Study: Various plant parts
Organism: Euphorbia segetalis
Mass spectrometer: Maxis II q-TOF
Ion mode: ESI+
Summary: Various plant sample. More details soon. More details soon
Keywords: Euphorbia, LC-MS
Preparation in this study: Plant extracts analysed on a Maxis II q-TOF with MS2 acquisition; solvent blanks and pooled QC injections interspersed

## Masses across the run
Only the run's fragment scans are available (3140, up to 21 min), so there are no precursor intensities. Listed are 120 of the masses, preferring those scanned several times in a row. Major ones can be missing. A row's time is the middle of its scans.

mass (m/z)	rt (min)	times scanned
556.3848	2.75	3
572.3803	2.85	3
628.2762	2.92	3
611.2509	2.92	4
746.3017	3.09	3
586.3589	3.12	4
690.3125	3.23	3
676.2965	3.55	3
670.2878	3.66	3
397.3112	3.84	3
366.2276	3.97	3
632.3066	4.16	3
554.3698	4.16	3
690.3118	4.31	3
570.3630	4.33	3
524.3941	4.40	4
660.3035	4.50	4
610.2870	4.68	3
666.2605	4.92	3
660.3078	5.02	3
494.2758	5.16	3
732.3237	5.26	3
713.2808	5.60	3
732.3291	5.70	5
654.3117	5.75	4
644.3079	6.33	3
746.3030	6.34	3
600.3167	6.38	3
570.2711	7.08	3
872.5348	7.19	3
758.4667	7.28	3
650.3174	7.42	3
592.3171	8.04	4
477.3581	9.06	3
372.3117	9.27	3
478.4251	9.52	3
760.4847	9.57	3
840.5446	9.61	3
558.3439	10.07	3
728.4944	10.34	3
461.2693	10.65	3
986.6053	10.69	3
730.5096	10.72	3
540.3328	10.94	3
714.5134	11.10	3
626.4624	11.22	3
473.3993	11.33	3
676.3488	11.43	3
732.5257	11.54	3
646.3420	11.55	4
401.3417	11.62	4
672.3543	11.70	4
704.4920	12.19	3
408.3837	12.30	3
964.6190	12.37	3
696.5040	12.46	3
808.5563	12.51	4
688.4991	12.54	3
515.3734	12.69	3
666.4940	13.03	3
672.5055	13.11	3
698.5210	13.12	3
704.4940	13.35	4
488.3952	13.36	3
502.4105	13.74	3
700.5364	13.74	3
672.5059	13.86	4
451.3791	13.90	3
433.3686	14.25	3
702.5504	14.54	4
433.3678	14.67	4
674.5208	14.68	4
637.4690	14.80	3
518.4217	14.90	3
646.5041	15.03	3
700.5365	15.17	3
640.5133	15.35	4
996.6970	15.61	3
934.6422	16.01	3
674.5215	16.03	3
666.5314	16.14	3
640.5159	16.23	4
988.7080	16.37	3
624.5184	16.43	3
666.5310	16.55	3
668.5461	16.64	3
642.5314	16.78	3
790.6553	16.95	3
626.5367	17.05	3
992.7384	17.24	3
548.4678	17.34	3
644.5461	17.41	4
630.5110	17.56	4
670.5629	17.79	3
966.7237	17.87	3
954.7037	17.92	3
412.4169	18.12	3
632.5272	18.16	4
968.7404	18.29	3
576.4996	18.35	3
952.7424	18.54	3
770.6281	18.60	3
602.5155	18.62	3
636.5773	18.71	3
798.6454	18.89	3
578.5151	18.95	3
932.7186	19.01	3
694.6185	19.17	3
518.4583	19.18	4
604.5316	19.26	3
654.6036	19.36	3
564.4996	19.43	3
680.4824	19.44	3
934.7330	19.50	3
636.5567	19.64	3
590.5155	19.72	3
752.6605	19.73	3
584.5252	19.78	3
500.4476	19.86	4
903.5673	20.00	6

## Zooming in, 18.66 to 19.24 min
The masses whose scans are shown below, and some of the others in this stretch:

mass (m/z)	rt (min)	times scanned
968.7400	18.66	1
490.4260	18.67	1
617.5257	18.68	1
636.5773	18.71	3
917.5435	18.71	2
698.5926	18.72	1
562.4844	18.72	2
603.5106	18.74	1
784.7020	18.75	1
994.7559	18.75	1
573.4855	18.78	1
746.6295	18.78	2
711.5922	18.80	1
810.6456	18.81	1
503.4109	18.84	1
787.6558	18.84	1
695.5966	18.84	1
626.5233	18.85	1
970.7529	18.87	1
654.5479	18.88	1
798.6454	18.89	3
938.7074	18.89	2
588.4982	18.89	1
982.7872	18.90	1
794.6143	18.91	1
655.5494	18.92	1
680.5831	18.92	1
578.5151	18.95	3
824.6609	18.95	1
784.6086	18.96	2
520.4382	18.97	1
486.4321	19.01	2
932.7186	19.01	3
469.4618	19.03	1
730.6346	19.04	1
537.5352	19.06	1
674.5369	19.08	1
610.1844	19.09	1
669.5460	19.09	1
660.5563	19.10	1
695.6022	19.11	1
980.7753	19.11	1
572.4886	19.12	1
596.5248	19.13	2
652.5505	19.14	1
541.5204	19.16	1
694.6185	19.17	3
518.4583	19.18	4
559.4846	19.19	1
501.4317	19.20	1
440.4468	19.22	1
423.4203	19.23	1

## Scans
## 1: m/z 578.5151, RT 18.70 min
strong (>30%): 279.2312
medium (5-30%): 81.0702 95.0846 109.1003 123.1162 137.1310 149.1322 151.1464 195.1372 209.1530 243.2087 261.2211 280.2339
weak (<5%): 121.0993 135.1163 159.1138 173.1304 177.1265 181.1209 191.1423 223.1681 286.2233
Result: [M+NH4]+ of C36H64O4; a weak lead is FAHFA 18:1/18:2, CCCCCC=CCC=CC(CCCCCCC(=O)O)OC(=O)CCCCCCCC=CCCCCCCCC or something close to it. Class: Fatty Acyls.
Fragment ions: 279.2312 C18H31O2+; 261.2211 C18H29O+; 209.1530 C13H21O2+; 195.1372 C12H19O2+; 149.1322 C11H17+; 135.1163 C10H15+; 123.1162 C9H15+; 109.1003 C8H13+; 95.0846 C7H11+; 81.0702 C6H9+
Candidates for C36H64O4 [M+NH4]+, with the chance of each: CCCCCC=CCC=CCC=CCCCCC(=O)OC(CCCCCC)CCCCCCCCCCC(=O)O: 6%; FAHFA 18:1/18:2, CCCCCC=CCC=CC(CCCCCCC(=O)O)OC(=O)CCCCCCCC=CCCCCCCCC: 6%; something else: 88%

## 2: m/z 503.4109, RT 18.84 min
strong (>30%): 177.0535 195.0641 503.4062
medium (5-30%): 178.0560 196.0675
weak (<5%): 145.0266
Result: Ion formula C32H55O4+; adduct and structure open. Class: Cinnamic acids and derivatives.
Fragment ions: 503.4062 C32H55O4+ (precursor); 195.0641 C10H11O4+; 177.0535 C10H9O3+

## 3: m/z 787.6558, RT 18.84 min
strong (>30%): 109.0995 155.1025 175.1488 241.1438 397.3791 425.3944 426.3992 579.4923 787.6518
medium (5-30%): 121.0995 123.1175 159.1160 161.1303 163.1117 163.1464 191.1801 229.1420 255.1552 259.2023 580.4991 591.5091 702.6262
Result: Ion formula probably C48H87N2O6+. This ion alone may not settle the call.

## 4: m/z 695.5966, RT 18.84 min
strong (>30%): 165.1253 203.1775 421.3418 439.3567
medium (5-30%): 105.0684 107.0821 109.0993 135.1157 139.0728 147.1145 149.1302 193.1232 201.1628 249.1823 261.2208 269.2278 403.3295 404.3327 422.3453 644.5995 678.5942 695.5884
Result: Ion formula probably C46H79O4+. Much of the strong signal is not assigned to this ion.

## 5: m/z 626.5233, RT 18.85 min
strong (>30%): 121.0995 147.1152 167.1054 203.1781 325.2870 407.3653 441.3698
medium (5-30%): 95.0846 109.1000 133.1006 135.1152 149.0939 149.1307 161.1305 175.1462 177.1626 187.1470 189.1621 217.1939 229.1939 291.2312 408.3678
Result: Ion formula probably C33H72NO9+. This spectrum alone may not be enough to confirm it.

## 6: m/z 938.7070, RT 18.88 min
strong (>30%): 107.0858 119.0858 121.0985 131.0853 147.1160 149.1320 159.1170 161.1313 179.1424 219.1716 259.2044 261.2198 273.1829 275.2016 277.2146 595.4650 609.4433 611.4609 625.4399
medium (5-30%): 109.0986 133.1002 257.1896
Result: Ion formula C57H96NO9+; adduct and structure open. Class: Glycerolipids.
Fragment ions: 277.2146 C18H29O2+; 261.2198 C18H29O+; 259.2044 C18H27O+; 257.1896 C18H25O+; 179.1424 C12H19O+; 161.1313 C12H17+; 159.1170 C12H15+; 149.1320 C11H17+; 147.1160 C11H15+; 131.0853 C10H11+; 119.0858 C9H11+; 107.0858 C8H11+

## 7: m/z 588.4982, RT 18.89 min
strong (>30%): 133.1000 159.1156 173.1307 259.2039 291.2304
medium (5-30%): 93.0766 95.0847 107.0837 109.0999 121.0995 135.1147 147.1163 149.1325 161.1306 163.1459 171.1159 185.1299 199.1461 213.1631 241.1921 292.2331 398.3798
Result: Ion formula probably C37H66NO4+.
Fragment ions: 291.2304 C19H31O2+; 259.2039 C18H27O+; 213.1631 C16H21+; 171.1159 C13H15+; 159.1156 C12H15+; 149.1325 C11H17+; 147.1163 C11H15+; 95.0847 C7H11+
Candidates for C37H62O4 [M+NH4]+, with the chance of each: CCC=CCC=CCC=CCC=CCC=CCCCCCC(=O)OC(CCCCCCC)CCCCCCC(=O)O: 10%; CCC=CCC=CCC=CCC=CCC=CCCCCCC(=O)OC(CCCCC)CCCCCCCCC(=O)O: 5%; CCC=CCC=CCC=CCC=CCC=CCCCCCC(=O)OC(CCCCCCCCCCCC)CC(=O)O: 3%; CCC=CCC=CCC=CC(CCCCCCC(=O)O)OC(=O)CCCCCCCC=CCC=CCCCCCC: 3%; CCC=CCC=CCC=CCC=CC(CCCCCCCC(=O)O)OC(=O)CCCCCCCC=CCCCCC: 3%; something else: 76%

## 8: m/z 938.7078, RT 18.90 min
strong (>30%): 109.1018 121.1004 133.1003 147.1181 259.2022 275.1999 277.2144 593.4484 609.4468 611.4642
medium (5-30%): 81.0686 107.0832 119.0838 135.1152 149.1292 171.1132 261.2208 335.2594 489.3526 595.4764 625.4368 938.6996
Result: Ion formula C57H96NO9+; adduct and structure open. Class: Glycerolipids.
Fragment ions: 938.6996 C57H96NO9+ (precursor); 611.4642 C39H63O5+; 595.4764 C32H67O9+; 489.3526 C37H45+; 335.2594 C24H33N+•; 277.2144 C18H29O2+; 275.1999 C18H27O2+; 261.2208 C18H29O+; 109.1018 C8H13+

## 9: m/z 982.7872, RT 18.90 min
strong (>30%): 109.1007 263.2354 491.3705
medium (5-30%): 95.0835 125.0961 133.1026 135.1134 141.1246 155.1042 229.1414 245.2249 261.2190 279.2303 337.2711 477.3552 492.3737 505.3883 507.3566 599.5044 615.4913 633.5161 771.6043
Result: Ion formula probably C64H104NO6+.
Fragment ions: 507.3566 C29H49NO6+•; 505.3883 C31H53O5+; 491.3705 C30H51O5+; 477.3552 C29H49O5+; 279.2303 C18H31O2+; 263.2354 C18H31O+; 245.2249 C18H29+; 125.0961 C8H13O+; 109.1007 C8H13+

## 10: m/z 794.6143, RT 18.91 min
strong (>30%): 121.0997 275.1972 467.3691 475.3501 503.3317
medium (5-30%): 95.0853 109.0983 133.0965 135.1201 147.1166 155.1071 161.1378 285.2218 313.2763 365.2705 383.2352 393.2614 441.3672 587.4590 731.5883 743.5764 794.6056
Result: By mass alone: 147.1166 C11H15+, 95.0853 C7H11+.

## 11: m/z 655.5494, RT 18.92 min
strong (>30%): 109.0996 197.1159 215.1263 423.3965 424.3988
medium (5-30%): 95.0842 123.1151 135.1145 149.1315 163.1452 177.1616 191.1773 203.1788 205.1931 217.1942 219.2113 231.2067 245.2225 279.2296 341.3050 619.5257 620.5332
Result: Ion formula probably C42H72NO4+. The selected precursor is its M+1 isotope peak.

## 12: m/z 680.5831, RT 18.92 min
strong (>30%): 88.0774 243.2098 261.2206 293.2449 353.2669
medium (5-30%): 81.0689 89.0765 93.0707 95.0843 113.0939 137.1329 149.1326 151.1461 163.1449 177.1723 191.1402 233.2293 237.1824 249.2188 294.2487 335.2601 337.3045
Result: Ion formula probably C41H78NO6+.

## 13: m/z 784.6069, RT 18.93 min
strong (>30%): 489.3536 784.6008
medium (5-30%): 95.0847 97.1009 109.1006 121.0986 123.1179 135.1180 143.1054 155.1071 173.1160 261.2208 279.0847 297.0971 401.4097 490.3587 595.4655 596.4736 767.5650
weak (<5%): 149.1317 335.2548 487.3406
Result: By mass alone: 109.1006 C8H13+, 97.1009 C7H13+, 95.0847 C7H11+.

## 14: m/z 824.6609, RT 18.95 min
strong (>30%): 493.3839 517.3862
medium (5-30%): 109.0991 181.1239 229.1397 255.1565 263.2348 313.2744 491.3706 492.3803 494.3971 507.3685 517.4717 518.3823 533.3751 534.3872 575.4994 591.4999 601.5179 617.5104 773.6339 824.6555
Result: Ion formula probably C48H90NO9+. This scan alone may not settle the call.

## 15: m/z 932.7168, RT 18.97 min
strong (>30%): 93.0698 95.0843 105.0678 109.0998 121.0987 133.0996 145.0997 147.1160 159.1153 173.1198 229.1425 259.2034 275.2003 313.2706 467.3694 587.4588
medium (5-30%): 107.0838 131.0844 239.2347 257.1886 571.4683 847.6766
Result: By mass alone: 147.1160 C11H15+, 93.0698 C7H9+.

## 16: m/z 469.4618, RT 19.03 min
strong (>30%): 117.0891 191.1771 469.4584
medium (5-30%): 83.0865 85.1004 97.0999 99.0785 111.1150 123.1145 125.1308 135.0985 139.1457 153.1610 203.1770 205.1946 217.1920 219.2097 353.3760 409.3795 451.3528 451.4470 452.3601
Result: Ion formula probably C30H61O3+. Much of the strong signal is not assigned to this ion.

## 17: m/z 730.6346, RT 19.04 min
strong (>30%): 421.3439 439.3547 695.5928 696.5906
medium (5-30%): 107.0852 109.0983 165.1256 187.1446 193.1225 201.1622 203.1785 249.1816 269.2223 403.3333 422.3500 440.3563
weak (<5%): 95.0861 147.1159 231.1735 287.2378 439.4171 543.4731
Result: Ion formula C46H84NO5+; adduct and structure open. Much of the strong signal is not assigned to this ion.

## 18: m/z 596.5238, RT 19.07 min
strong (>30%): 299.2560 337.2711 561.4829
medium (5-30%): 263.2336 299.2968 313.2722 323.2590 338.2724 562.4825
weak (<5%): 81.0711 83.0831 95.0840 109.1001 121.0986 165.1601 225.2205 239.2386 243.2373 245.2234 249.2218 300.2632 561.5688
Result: Precursor ion composition C36H70NO5+; no structure assigned.
Fragment ions: 562.4825 C35H64NO4+; 323.2590 C23H33N+•; 313.2722 C19H37O3+; 299.2560 C18H35O3+; 225.2205 C15H29O+; 109.1001 C8H13+

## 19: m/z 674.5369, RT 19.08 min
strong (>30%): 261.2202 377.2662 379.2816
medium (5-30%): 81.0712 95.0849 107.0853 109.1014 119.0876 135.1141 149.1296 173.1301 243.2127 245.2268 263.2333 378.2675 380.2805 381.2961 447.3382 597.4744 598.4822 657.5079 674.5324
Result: Ion formula probably C41H72NO6+.
Fragment ions: 674.5324 C41H72NO6+ (precursor); 657.5079 C41H69O6+ loss of NH3; 598.4822 C38H64NO4+ loss of C3H8O2; 597.4744 C38H63NO4+•; 379.2816 C23H39O4+; 377.2662 C23H37O4+; 261.2202 C18H29O+; 245.2268 C18H29+; 109.1014 C8H13+; 107.0853 C8H11+; 95.0849 C7H11+

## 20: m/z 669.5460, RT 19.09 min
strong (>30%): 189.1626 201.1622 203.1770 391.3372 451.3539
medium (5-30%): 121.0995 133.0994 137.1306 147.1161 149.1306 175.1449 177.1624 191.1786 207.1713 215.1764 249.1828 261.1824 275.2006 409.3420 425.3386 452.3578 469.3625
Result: Ion formula C43H73O5+; adduct and structure open.

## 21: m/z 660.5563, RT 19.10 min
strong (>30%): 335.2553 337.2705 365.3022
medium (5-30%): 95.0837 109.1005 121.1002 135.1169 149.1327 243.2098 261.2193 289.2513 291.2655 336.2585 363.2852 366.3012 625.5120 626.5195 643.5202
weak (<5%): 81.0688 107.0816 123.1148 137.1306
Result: Ion formula C41H74NO5+; adduct and structure open. This scan alone may not settle the call.

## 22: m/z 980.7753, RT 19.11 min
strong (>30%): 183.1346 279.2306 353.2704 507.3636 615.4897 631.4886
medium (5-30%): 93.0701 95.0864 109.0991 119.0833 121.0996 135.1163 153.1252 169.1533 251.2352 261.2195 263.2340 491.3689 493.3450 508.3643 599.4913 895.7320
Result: By mass alone: 135.1163 C10H15+, 93.0701 C7H9+.

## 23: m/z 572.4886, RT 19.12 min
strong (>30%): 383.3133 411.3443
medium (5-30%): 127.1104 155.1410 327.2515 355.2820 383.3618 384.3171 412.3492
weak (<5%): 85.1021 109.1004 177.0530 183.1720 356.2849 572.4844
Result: Level 3: TG 30:0 | C33H62O6 | [M+NH4]+.
Fragment ions: 572.4844 C33H66NO6+ (precursor); 411.3443 C25H47O4+; 383.3133 C23H43O4+; 355.2820 C21H39O4+; 327.2515 C19H35O4+

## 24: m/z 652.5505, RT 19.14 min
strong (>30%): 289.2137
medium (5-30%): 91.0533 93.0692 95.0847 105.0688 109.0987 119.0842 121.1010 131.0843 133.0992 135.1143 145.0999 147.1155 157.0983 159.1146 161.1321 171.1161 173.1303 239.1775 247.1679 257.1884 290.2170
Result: By mass alone: 171.1161 C13H15+, 161.1321 C12H17+, 95.0847 C7H11+, 93.0692 C7H9+, 91.0533 C7H7+.

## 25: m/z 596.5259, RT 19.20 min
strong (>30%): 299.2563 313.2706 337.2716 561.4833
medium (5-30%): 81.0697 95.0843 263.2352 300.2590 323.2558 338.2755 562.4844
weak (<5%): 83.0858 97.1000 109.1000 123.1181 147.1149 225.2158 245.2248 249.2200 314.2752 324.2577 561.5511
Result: Lipid: DG 15:0_18:2 (C36H66O5, [M+NH4]+).
Fragment ions: 337.2716 C21H37O3+; 323.2558 C20H35O3+; 299.2563 C18H35O3+; 263.2352 C18H31O+; 81.0697 C6H9+

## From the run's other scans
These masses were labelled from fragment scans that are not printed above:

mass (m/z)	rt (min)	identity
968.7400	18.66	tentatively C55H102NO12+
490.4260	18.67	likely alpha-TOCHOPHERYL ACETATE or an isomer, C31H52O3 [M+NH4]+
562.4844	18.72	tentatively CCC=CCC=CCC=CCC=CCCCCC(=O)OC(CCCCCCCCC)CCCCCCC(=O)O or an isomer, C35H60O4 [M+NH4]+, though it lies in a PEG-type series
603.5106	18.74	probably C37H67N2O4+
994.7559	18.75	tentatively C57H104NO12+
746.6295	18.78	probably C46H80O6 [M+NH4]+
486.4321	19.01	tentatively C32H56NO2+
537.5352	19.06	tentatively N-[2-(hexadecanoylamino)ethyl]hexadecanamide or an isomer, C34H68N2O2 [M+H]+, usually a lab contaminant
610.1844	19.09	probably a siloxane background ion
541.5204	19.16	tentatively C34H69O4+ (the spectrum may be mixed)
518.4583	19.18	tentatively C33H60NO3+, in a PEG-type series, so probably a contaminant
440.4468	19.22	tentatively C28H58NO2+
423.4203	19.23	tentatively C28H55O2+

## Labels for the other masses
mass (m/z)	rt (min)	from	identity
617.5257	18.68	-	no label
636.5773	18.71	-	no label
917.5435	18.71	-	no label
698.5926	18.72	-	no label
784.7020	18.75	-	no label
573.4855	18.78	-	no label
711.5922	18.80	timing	probably [M+H-H2O]+ of the molecule that gives 746.6295 (C46H80O6)
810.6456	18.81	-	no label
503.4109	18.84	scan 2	C32H55O4+
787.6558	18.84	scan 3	tentatively C48H87N2O6+
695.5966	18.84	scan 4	tentatively C46H79O4+ (the spectrum may be mixed)
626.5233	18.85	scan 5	tentatively C33H72NO9+
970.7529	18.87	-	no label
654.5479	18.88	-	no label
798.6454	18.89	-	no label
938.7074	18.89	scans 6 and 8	C57H96NO9+
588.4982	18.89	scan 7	tentatively C37H66NO4+
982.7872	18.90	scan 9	tentatively C64H104NO6+
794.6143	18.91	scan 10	no label
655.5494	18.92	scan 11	perhaps an isotope peak of C42H72NO4+
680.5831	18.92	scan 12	tentatively C41H78NO6+
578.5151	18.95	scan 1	tentatively FAHFA 18:1/18:2 or an isomer, C36H64O4 [M+NH4]+
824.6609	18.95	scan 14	tentatively C48H90NO9+
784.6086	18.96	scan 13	no label
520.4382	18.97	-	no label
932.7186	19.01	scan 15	no label
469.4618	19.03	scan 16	tentatively C30H61O3+ (the spectrum may be mixed)
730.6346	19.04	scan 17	probably C46H84NO5+ (the spectrum may be mixed)
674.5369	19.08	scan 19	tentatively C41H72NO6+
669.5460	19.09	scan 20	probably C43H73O5+
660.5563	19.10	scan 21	probably C41H74NO5+
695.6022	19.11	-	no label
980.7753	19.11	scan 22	no label
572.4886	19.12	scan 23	TG 30:0, C33H62O6 [M+NH4]+
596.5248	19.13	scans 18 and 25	DG 15:0_18:2, C36H66O5 [M+NH4]+
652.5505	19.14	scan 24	no label
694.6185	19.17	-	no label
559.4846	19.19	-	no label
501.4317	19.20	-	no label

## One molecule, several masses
- At 18.78 min, 2 masses probably come from one molecule, C46H80O6: 746.6295 [M+NH4]+ and 711.5922 [M+H-H2O]+.